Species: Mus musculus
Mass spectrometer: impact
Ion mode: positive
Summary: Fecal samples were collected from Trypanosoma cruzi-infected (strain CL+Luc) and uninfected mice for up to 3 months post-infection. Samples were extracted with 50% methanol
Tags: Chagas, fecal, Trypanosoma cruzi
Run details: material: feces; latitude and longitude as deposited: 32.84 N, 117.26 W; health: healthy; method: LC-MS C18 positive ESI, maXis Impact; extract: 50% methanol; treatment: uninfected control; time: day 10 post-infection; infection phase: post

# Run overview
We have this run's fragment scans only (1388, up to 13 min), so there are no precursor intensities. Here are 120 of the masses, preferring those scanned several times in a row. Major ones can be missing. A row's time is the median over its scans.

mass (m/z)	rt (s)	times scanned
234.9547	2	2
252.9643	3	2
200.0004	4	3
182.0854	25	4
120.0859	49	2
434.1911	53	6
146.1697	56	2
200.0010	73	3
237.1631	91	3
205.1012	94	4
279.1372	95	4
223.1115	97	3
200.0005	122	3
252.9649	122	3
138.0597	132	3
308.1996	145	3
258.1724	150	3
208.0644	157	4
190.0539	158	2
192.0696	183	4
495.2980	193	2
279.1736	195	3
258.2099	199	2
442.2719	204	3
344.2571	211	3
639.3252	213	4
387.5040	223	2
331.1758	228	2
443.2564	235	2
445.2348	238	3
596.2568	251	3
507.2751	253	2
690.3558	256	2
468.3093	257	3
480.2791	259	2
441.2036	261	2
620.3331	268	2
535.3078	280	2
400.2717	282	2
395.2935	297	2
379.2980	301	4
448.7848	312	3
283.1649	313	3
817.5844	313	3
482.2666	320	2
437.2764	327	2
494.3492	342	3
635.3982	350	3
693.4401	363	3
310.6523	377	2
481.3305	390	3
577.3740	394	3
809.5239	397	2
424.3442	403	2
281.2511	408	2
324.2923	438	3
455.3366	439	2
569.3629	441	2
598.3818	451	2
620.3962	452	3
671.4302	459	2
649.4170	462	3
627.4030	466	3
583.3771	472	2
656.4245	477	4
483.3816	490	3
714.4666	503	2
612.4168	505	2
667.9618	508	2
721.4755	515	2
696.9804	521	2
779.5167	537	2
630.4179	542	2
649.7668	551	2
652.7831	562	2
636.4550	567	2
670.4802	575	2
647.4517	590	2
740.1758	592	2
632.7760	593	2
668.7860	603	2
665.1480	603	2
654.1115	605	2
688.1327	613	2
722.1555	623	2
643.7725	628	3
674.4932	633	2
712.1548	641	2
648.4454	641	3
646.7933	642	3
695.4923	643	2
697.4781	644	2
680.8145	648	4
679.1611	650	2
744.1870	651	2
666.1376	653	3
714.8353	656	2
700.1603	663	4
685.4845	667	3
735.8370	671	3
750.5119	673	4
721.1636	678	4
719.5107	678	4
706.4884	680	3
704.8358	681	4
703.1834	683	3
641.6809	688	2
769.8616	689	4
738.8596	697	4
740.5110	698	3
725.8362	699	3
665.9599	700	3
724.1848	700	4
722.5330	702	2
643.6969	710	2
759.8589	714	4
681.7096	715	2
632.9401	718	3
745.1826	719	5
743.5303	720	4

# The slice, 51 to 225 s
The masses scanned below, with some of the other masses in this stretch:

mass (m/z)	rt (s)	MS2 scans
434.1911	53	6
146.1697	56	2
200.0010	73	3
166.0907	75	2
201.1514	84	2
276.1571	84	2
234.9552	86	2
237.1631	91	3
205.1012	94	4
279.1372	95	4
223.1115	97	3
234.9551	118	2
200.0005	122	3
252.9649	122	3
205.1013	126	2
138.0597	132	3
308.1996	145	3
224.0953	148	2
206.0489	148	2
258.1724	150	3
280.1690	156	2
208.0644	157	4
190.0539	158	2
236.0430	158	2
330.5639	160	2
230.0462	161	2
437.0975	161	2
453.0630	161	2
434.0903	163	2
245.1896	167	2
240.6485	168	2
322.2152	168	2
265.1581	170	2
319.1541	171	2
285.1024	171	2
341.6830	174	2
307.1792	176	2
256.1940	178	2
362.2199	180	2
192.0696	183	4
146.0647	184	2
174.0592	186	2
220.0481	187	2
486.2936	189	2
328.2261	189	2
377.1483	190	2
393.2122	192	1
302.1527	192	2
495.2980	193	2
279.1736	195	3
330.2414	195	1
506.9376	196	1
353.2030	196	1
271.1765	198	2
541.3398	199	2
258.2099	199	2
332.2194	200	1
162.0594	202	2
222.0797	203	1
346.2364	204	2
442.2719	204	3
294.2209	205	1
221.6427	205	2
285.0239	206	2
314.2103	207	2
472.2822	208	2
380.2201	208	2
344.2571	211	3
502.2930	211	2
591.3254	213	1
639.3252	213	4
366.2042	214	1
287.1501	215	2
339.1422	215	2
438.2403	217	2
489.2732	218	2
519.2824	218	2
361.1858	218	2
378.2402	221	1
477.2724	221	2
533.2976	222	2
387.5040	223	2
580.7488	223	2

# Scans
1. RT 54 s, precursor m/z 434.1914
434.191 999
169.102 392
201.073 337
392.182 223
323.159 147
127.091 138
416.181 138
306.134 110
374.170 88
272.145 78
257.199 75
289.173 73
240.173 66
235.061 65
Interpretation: Ion C17H32N5O4S2+, likely [M+H]+ of C17H31N5O4S2; structure open. A better scan would help confirm this. Estimated probability 0.81.
Annotated peaks: 434.191 precursor; 416.181 C17H30N5O3S2+ loss of H2O; 392.182 C15H30N5O3S2+ loss of C2H2O; 374.170 C15H28N5O2S2+ loss of C2H4O2; 323.159 C12H27N4O2S2+ loss of C5H5NO2; 272.145 C12H22N3O2S+ loss of C5H10N2O2S; 257.199 C12H25N4O2+ loss of C5H7NO2S2; 240.173 C12H22N3O2+ loss of C5H10N2O2S2; 235.061 C10H9N3O4+•; 169.102 C13H13+

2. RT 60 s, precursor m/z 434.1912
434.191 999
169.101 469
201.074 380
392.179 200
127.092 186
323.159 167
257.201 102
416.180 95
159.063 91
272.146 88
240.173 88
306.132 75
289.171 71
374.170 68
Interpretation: Ion C17H32N5O4S2+, likely [M+H]+ of C17H31N5O4S2; structure open. Estimated probability 0.84.
Annotated peaks: 434.191 precursor; 416.180 C17H30N5O3S2+ loss of H2O; 392.179 C15H30N5O3S2+ loss of C2H2O; 374.170 C15H28N5O2S2+ loss of C2H4O2; 323.159 C12H27N4O2S2+ loss of C5H5NO2; 306.132 C12H24N3O2S2+ loss of C5H8N2O2; 289.171 C12H25N4O2S+ loss of C5H7NO2S; 201.074 C13H13S+; 169.101 C13H13+

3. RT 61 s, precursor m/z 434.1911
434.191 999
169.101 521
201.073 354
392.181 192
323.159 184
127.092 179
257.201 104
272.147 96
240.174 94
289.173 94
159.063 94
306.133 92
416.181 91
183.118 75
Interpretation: Ion C17H32N5O4S2+, likely [M+H]+ of C17H31N5O4S2; structure open. Estimated probability 0.83. Likely class: Carboxylic acids and derivatives.
Annotated peaks: 434.191 precursor; 416.181 C17H30N5O3S2+ loss of H2O; 392.181 C15H30N5O3S2+ loss of C2H2O; 323.159 C12H27N4O2S2+ loss of C5H5NO2; 306.133 C12H24N3O2S2+ loss of C5H8N2O2; 201.073 C13H13S+; 183.118 C14H15+; 169.101 C13H13+

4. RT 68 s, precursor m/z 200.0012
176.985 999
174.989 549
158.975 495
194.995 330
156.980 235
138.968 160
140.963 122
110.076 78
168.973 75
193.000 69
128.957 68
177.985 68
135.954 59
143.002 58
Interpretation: Likely inorganic or metal-containing ion. Estimated probability 0.80.

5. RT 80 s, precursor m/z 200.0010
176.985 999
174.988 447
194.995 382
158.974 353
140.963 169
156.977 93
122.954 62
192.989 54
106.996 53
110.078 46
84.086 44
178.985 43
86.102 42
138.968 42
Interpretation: Likely inorganic or metal-containing ion. Estimated probability 0.80.

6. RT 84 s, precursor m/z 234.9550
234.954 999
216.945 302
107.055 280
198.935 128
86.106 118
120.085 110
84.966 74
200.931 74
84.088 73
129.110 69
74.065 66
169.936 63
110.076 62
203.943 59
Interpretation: Likely inorganic or metal-containing ion. Estimated probability 0.80.

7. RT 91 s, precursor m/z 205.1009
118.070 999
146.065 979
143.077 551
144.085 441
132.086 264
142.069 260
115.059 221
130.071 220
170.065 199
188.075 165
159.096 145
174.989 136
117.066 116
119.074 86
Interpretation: Ion C11H13N2O2+, likely [M+H]+ of C11H12N2O2; structure open. Some main peaks are unassigned, so the spectrum may be mixed.

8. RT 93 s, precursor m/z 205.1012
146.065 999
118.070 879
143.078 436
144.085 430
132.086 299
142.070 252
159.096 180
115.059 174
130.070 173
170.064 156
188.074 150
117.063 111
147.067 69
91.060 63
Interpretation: Ion C11H13N2O2+, likely [M+H]+ of C11H12N2O2; structure open. Some main peaks are unassigned, so the spectrum may be mixed.

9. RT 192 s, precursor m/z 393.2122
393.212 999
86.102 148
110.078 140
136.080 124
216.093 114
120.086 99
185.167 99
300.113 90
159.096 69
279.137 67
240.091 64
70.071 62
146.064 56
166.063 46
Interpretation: No formula scored well. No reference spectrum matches.

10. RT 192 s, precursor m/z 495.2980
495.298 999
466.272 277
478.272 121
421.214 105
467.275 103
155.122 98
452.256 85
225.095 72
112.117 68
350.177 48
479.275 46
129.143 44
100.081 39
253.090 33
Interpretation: Ion C28H39N4O4+, likely [M+H]+ of C28H38N4O4; structure open. Estimated probability 0.77.
Annotated peaks: 495.298 precursor; 478.272 C28H36N3O4+ loss of NH3; 466.272 C27H36N3O4+ loss of CH3N; 452.256 C26H34N3O4+ loss of C2H5N; 421.214 C25H29N2O4+ loss of C3H10N2; 350.177 C22H24NO3+ loss of C6H15N3O; 253.090 C19H11N+•
Structure candidates for C28H38N4O4 [M+H]+, most likely first: O=C1CC2NCCCNCCCCN(CCCN1)C(=O)CCc1ccc(O)c(c1)Oc1ccc2cc1 (in silico), p=0.17; not listed, p=0.83

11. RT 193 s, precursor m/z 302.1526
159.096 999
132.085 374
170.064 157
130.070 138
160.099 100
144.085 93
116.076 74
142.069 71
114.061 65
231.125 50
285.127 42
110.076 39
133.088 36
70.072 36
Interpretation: Best ion formula, uncertain: C16H20N3O3+. A better scan would help confirm this. Some main peaks are unassigned, so the spectrum may be mixed.

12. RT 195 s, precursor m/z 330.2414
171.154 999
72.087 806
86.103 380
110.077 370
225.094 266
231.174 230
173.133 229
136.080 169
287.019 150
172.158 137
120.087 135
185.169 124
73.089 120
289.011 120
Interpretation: Best ion formula, uncertain: C16H32N3O4+. Some main peaks are unassigned, so the spectrum may be mixed.

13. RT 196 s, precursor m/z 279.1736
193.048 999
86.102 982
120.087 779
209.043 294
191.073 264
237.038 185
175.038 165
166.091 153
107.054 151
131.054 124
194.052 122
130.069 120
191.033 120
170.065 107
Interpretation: Best ion formula, uncertain: C15H23N2O3+. A better scan would help confirm this. Some main peaks are unassigned, so the spectrum may be mixed.

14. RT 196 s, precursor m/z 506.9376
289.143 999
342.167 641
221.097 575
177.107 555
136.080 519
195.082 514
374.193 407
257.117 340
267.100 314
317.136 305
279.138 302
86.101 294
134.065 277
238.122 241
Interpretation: No formula scored well. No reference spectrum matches.

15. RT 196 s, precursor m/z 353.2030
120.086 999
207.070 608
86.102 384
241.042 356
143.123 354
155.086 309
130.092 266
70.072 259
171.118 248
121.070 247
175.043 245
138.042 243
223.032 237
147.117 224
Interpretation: Low-mass fragments fit 171.118 C13H15+, 155.086 C12H11+, 147.117 C11H15+. No formula scored well. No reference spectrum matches.

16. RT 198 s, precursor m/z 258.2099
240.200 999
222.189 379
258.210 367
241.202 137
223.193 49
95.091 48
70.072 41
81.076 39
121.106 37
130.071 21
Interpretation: Losses from the precursor: H2O to 240.200, 2 H2O to 222.189. No formula scored well. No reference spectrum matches.

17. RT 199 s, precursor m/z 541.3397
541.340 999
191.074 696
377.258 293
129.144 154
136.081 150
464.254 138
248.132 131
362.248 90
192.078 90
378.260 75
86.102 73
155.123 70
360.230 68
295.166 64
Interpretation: Ion C30H45N4O5+, likely [M+H]+ of C30H44N4O5; structure open. Estimated probability 0.73.
Annotated peaks: 541.340 precursor; 360.230 C20H30N3O3+ loss of C10H15NO2; 295.166 C15H23N2O4+; 248.132 C17H16N2+•; 191.074 C14H9N+•

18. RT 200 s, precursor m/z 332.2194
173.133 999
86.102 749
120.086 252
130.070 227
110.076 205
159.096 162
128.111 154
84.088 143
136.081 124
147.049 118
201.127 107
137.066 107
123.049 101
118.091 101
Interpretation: Best ion formula, uncertain: C15H30N3O5+. Some main peaks are unassigned, so the spectrum may be mixed.

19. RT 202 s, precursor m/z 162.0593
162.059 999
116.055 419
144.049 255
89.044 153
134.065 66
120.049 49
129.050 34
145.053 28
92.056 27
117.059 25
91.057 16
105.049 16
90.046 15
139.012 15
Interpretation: Ion formula C6H12NO2S+; adduct and structure open. A better scan would help confirm this.

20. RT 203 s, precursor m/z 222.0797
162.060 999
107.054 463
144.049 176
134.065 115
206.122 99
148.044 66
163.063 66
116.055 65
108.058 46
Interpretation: Ion C8H16NO4S+, likely [M+H]+ of C8H15NO4S; structure open. Estimated probability 0.80.
Annotated peaks: 162.060 C6H12NO2S+ loss of C2H4O2; 148.044 C5H10NO2S+ loss of C3H6O2; 144.049 C6H10NOS+ loss of C2H6O3; 134.065 C5H12NOS+ loss of C3H4O3

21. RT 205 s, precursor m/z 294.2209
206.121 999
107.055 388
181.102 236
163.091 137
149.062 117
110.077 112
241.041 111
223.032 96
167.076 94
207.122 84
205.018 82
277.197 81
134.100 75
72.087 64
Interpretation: Best ion formula, uncertain: C16H28N3O2+. Some main peaks are unassigned, so the spectrum may be mixed.

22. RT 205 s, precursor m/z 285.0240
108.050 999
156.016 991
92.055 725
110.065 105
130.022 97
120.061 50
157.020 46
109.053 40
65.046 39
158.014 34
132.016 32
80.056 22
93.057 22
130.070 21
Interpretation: Best ion formula, uncertain: C10H10ClN4O2S+. A better scan would help confirm this. Some main peaks are unassigned, so the spectrum may be mixed.

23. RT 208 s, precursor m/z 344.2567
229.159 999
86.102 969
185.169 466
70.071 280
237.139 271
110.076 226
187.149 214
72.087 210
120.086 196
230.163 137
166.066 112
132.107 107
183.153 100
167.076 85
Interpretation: Best ion formula, uncertain: C17H34N3O4+. Some main peaks are unassigned, so the spectrum may be mixed.

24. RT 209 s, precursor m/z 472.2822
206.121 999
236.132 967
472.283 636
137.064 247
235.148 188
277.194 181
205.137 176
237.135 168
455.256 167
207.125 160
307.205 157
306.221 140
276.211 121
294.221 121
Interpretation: Best ion formula, uncertain: C26H38N3O5+.

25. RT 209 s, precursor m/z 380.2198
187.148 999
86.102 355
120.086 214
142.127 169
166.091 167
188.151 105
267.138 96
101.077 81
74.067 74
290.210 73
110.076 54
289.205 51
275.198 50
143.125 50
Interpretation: Tentatively Thr-Ile-Phe, CCC(C)C(NC(=O)C(N)C(C)O)C(=O)NC(Cc1ccccc1)C(=O)O or a related isomer (C19H29N3O5, [M+H]+).

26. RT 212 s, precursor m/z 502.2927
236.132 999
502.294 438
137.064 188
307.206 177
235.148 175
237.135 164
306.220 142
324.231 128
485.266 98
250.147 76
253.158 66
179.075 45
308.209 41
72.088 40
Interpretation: Best ion formula, uncertain: C27H40N3O6+. Estimated probability 0.60.
Annotated peaks: 485.266 C27H37N2O6+ loss of NH3; 307.206 C20H25N3+•; 306.220 C17H28N3O2+ loss of C10H12O4; 236.132 C16H16N2+•
Structure candidates for C27H39N3O6 [M+H]+, most likely first: COc1cc(CCC(=O)NCCCN(CCCCN)C(=O)CCc2ccc(O)c(OC)c2)ccc1O (in silico), p=0.09; COc1cc(CCC(=O)NCCCCNCCCNC(=O)CCc2ccc(O)c(OC)c2)ccc1O (in silico), p=0.04; not listed, p=0.87

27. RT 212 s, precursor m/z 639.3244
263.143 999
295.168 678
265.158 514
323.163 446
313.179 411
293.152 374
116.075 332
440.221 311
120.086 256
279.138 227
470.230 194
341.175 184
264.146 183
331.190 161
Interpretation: Best ion formula, uncertain: C30H47N4O11+. Estimated probability 0.64.
Annotated peaks: 470.230 C22H34N2O9+•; 440.221 C26H32O6+•; 331.190 C15H27N2O6+; 323.163 C16H23N2O5+; 313.179 C15H25N2O5+; 295.168 C15H23N2O4+; 293.152 C15H21N2O4+; 279.138 C17H17N3O+•; 265.158 C17H19N3+•; 263.143 C17H17N3+•
Structure candidates for C30H46N4O11 [M+H]+, most likely first: CC(C)CC(NC(=O)C(NCC(=O)C(O)C(O)C(O)CO)C(C)O)C(=O)NC(Cc1ccccc1)C(=O)N1CCCC1C(=O)O (in silico), p=0.14; not listed, p=0.86

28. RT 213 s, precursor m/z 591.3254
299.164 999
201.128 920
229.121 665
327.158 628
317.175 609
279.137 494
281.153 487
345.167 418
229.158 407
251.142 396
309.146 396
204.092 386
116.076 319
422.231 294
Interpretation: Ion C26H47N4O11+, likely [M+H]+ of C26H46N4O11; structure open. Estimated probability 0.73.
Annotated peaks: 422.231 C23H34O7+•; 345.167 C15H25N2O7+; 327.158 C15H23N2O6+; 309.146 C15H21N2O5+; 299.164 C17H21N3O2+•; 281.153 C17H19N3O+•; 279.137 C14H19N2O4+; 251.142 C16H17N3+•; 229.158 C14H19N3+•; 229.121 C10H17N2O4+; 201.128 C14H17O+

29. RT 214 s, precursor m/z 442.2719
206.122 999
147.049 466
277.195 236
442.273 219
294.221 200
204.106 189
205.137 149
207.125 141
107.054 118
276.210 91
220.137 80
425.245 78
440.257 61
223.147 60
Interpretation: Ion formula C25H36N3O4+; adduct and structure open. A better scan would help confirm this. Some main peaks are unassigned, so the spectrum may be mixed.

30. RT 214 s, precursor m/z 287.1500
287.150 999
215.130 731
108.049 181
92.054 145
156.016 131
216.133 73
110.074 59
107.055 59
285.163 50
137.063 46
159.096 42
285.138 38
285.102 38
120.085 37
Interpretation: Ion C12H24NaO6+, likely [M+Na]+ of C12H24O6; structure open. A better scan would help confirm this. Estimated probability 0.84.
Annotated peaks: 287.150 precursor; 215.130 C11H19O4+
Structure candidates for C12H24O6 [M+Na]+, most likely first: 3-[2-[2-(2-propoxyethoxy)ethoxy]ethoxy]propanoic acid, CCCOCCOCCOCCOCCC(=O)O, p=0.39; not listed, p=0.61

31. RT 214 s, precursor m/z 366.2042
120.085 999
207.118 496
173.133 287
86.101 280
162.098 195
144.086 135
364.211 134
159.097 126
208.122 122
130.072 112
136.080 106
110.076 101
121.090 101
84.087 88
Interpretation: Best ion formula, uncertain: C18H28N3O5+. Some main peaks are unassigned, so the spectrum may be mixed.

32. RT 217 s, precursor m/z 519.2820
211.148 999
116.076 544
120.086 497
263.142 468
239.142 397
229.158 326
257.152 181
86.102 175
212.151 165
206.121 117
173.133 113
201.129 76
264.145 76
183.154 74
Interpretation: Ion C26H39N4O7+, likely [M+H]+ of C26H38N4O7; structure open.

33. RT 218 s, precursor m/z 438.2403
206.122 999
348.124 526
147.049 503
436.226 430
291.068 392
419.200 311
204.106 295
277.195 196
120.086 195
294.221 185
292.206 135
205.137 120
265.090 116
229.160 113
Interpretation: Best ion formula, uncertain: C25H32N3O4+. Some main peaks are unassigned, so the spectrum may be mixed.

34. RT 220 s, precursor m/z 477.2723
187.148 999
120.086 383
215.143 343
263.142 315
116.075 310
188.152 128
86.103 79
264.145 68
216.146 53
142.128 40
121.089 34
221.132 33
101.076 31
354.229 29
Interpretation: Best ion formula, uncertain: C24H37N4O6+. A better scan would help confirm this.

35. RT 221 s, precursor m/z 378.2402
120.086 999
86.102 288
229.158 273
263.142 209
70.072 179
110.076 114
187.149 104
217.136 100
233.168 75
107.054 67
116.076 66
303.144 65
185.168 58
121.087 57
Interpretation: Best ion formula, uncertain: C20H32N3O4+. Some main peaks are unassigned, so the spectrum may be mixed.

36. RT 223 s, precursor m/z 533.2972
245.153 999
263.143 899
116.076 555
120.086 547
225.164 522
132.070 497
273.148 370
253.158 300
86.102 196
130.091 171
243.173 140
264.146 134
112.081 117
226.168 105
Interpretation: Best ion formula, uncertain: C27H41N4O7+. A better scan would help confirm this. Estimated probability 0.63.
Annotated peaks: 273.148 C15H19N3O2+•; 263.143 C17H17N3+•; 253.158 C16H19N3+•; 245.153 C14H19N3O+•; 243.173 C15H21N3+•; 225.164 C17H21+

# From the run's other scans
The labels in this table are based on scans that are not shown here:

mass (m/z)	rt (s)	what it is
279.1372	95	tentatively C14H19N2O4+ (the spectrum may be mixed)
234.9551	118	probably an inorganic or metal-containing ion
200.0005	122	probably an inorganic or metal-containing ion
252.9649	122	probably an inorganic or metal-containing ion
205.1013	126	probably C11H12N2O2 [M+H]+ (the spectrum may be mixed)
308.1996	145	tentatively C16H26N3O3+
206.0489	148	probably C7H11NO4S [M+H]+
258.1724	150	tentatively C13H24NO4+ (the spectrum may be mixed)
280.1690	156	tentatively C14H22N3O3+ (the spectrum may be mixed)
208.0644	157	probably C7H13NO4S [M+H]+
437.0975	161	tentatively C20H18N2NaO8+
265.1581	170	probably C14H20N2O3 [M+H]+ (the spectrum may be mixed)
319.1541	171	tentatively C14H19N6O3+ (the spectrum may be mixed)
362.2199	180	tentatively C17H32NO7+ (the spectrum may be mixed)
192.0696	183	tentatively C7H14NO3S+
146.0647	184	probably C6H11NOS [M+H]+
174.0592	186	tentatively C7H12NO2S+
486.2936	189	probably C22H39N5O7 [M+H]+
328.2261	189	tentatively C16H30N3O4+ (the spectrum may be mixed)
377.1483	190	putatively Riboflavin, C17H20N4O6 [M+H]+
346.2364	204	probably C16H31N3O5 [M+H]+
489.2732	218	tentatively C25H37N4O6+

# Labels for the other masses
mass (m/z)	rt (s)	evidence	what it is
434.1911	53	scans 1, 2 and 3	probably C17H31N5O4S2 [M+H]+
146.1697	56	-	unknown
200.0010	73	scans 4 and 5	probably an inorganic or metal-containing ion
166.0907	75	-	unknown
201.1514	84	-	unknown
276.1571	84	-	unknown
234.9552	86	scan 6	probably an inorganic or metal-containing ion
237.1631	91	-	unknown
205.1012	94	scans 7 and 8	probably C11H12N2O2 [M+H]+ (the spectrum may be mixed)
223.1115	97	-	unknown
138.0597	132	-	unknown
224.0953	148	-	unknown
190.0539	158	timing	probably [M+H-H2O]+ of the molecule that gives 208.0644 (C7H13NO4S)
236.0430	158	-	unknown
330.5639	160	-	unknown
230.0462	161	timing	probably [M+Na]+ of the molecule that gives 208.0644 (C7H13NO4S)
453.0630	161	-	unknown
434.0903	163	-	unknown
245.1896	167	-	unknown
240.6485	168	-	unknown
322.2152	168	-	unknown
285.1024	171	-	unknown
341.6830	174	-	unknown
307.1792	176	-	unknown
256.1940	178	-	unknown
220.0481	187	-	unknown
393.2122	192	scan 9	unknown
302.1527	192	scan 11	tentatively C16H20N3O3+ (the spectrum may be mixed)
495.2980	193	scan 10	probably C28H38N4O4 [M+H]+
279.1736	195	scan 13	tentatively C15H23N2O3+ (the spectrum may be mixed)
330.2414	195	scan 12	tentatively C16H32N3O4+ (the spectrum may be mixed)
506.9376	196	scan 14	unknown
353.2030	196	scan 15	unknown
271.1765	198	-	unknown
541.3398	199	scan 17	probably C30H44N4O5 [M+H]+
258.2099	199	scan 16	unknown
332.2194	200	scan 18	tentatively C15H30N3O5+ (the spectrum may be mixed)
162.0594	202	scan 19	probably C6H12NO2S+
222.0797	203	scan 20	probably C8H15NO4S [M+H]+
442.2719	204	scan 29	probably C25H36N3O4+ (the spectrum may be mixed)
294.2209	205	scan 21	tentatively C16H28N3O2+ (the spectrum may be mixed)
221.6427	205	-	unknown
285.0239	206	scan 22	tentatively C10H10ClN4O2S+ (the spectrum may be mixed)
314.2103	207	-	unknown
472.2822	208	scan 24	tentatively C26H38N3O5+
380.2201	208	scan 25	tentatively Thr-Ile-Phe or an isomer, C19H29N3O5 [M+H]+
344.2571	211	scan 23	tentatively C17H34N3O4+ (the spectrum may be mixed)
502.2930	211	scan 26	tentatively C27H40N3O6+
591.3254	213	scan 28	probably C26H46N4O11 [M+H]+
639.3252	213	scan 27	tentatively C30H47N4O11+
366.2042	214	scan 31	tentatively C18H28N3O5+ (the spectrum may be mixed)
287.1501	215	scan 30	probably C12H24O6 [M+Na]+
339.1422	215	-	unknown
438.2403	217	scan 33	tentatively C25H32N3O4+ (the spectrum may be mixed)
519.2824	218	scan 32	probably C26H38N4O7 [M+H]+
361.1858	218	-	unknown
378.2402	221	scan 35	tentatively C20H32N3O4+ (the spectrum may be mixed)
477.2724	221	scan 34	tentatively C24H37N4O6+
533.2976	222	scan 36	tentatively C27H41N4O7+
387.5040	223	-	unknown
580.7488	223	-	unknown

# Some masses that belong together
- At 157 s, 3 masses probably come from one molecule, C7H13NO4S: 208.0644 [M+H]+, 230.0462 [M+Na]+ and 190.0539 [M+H-H2O]+.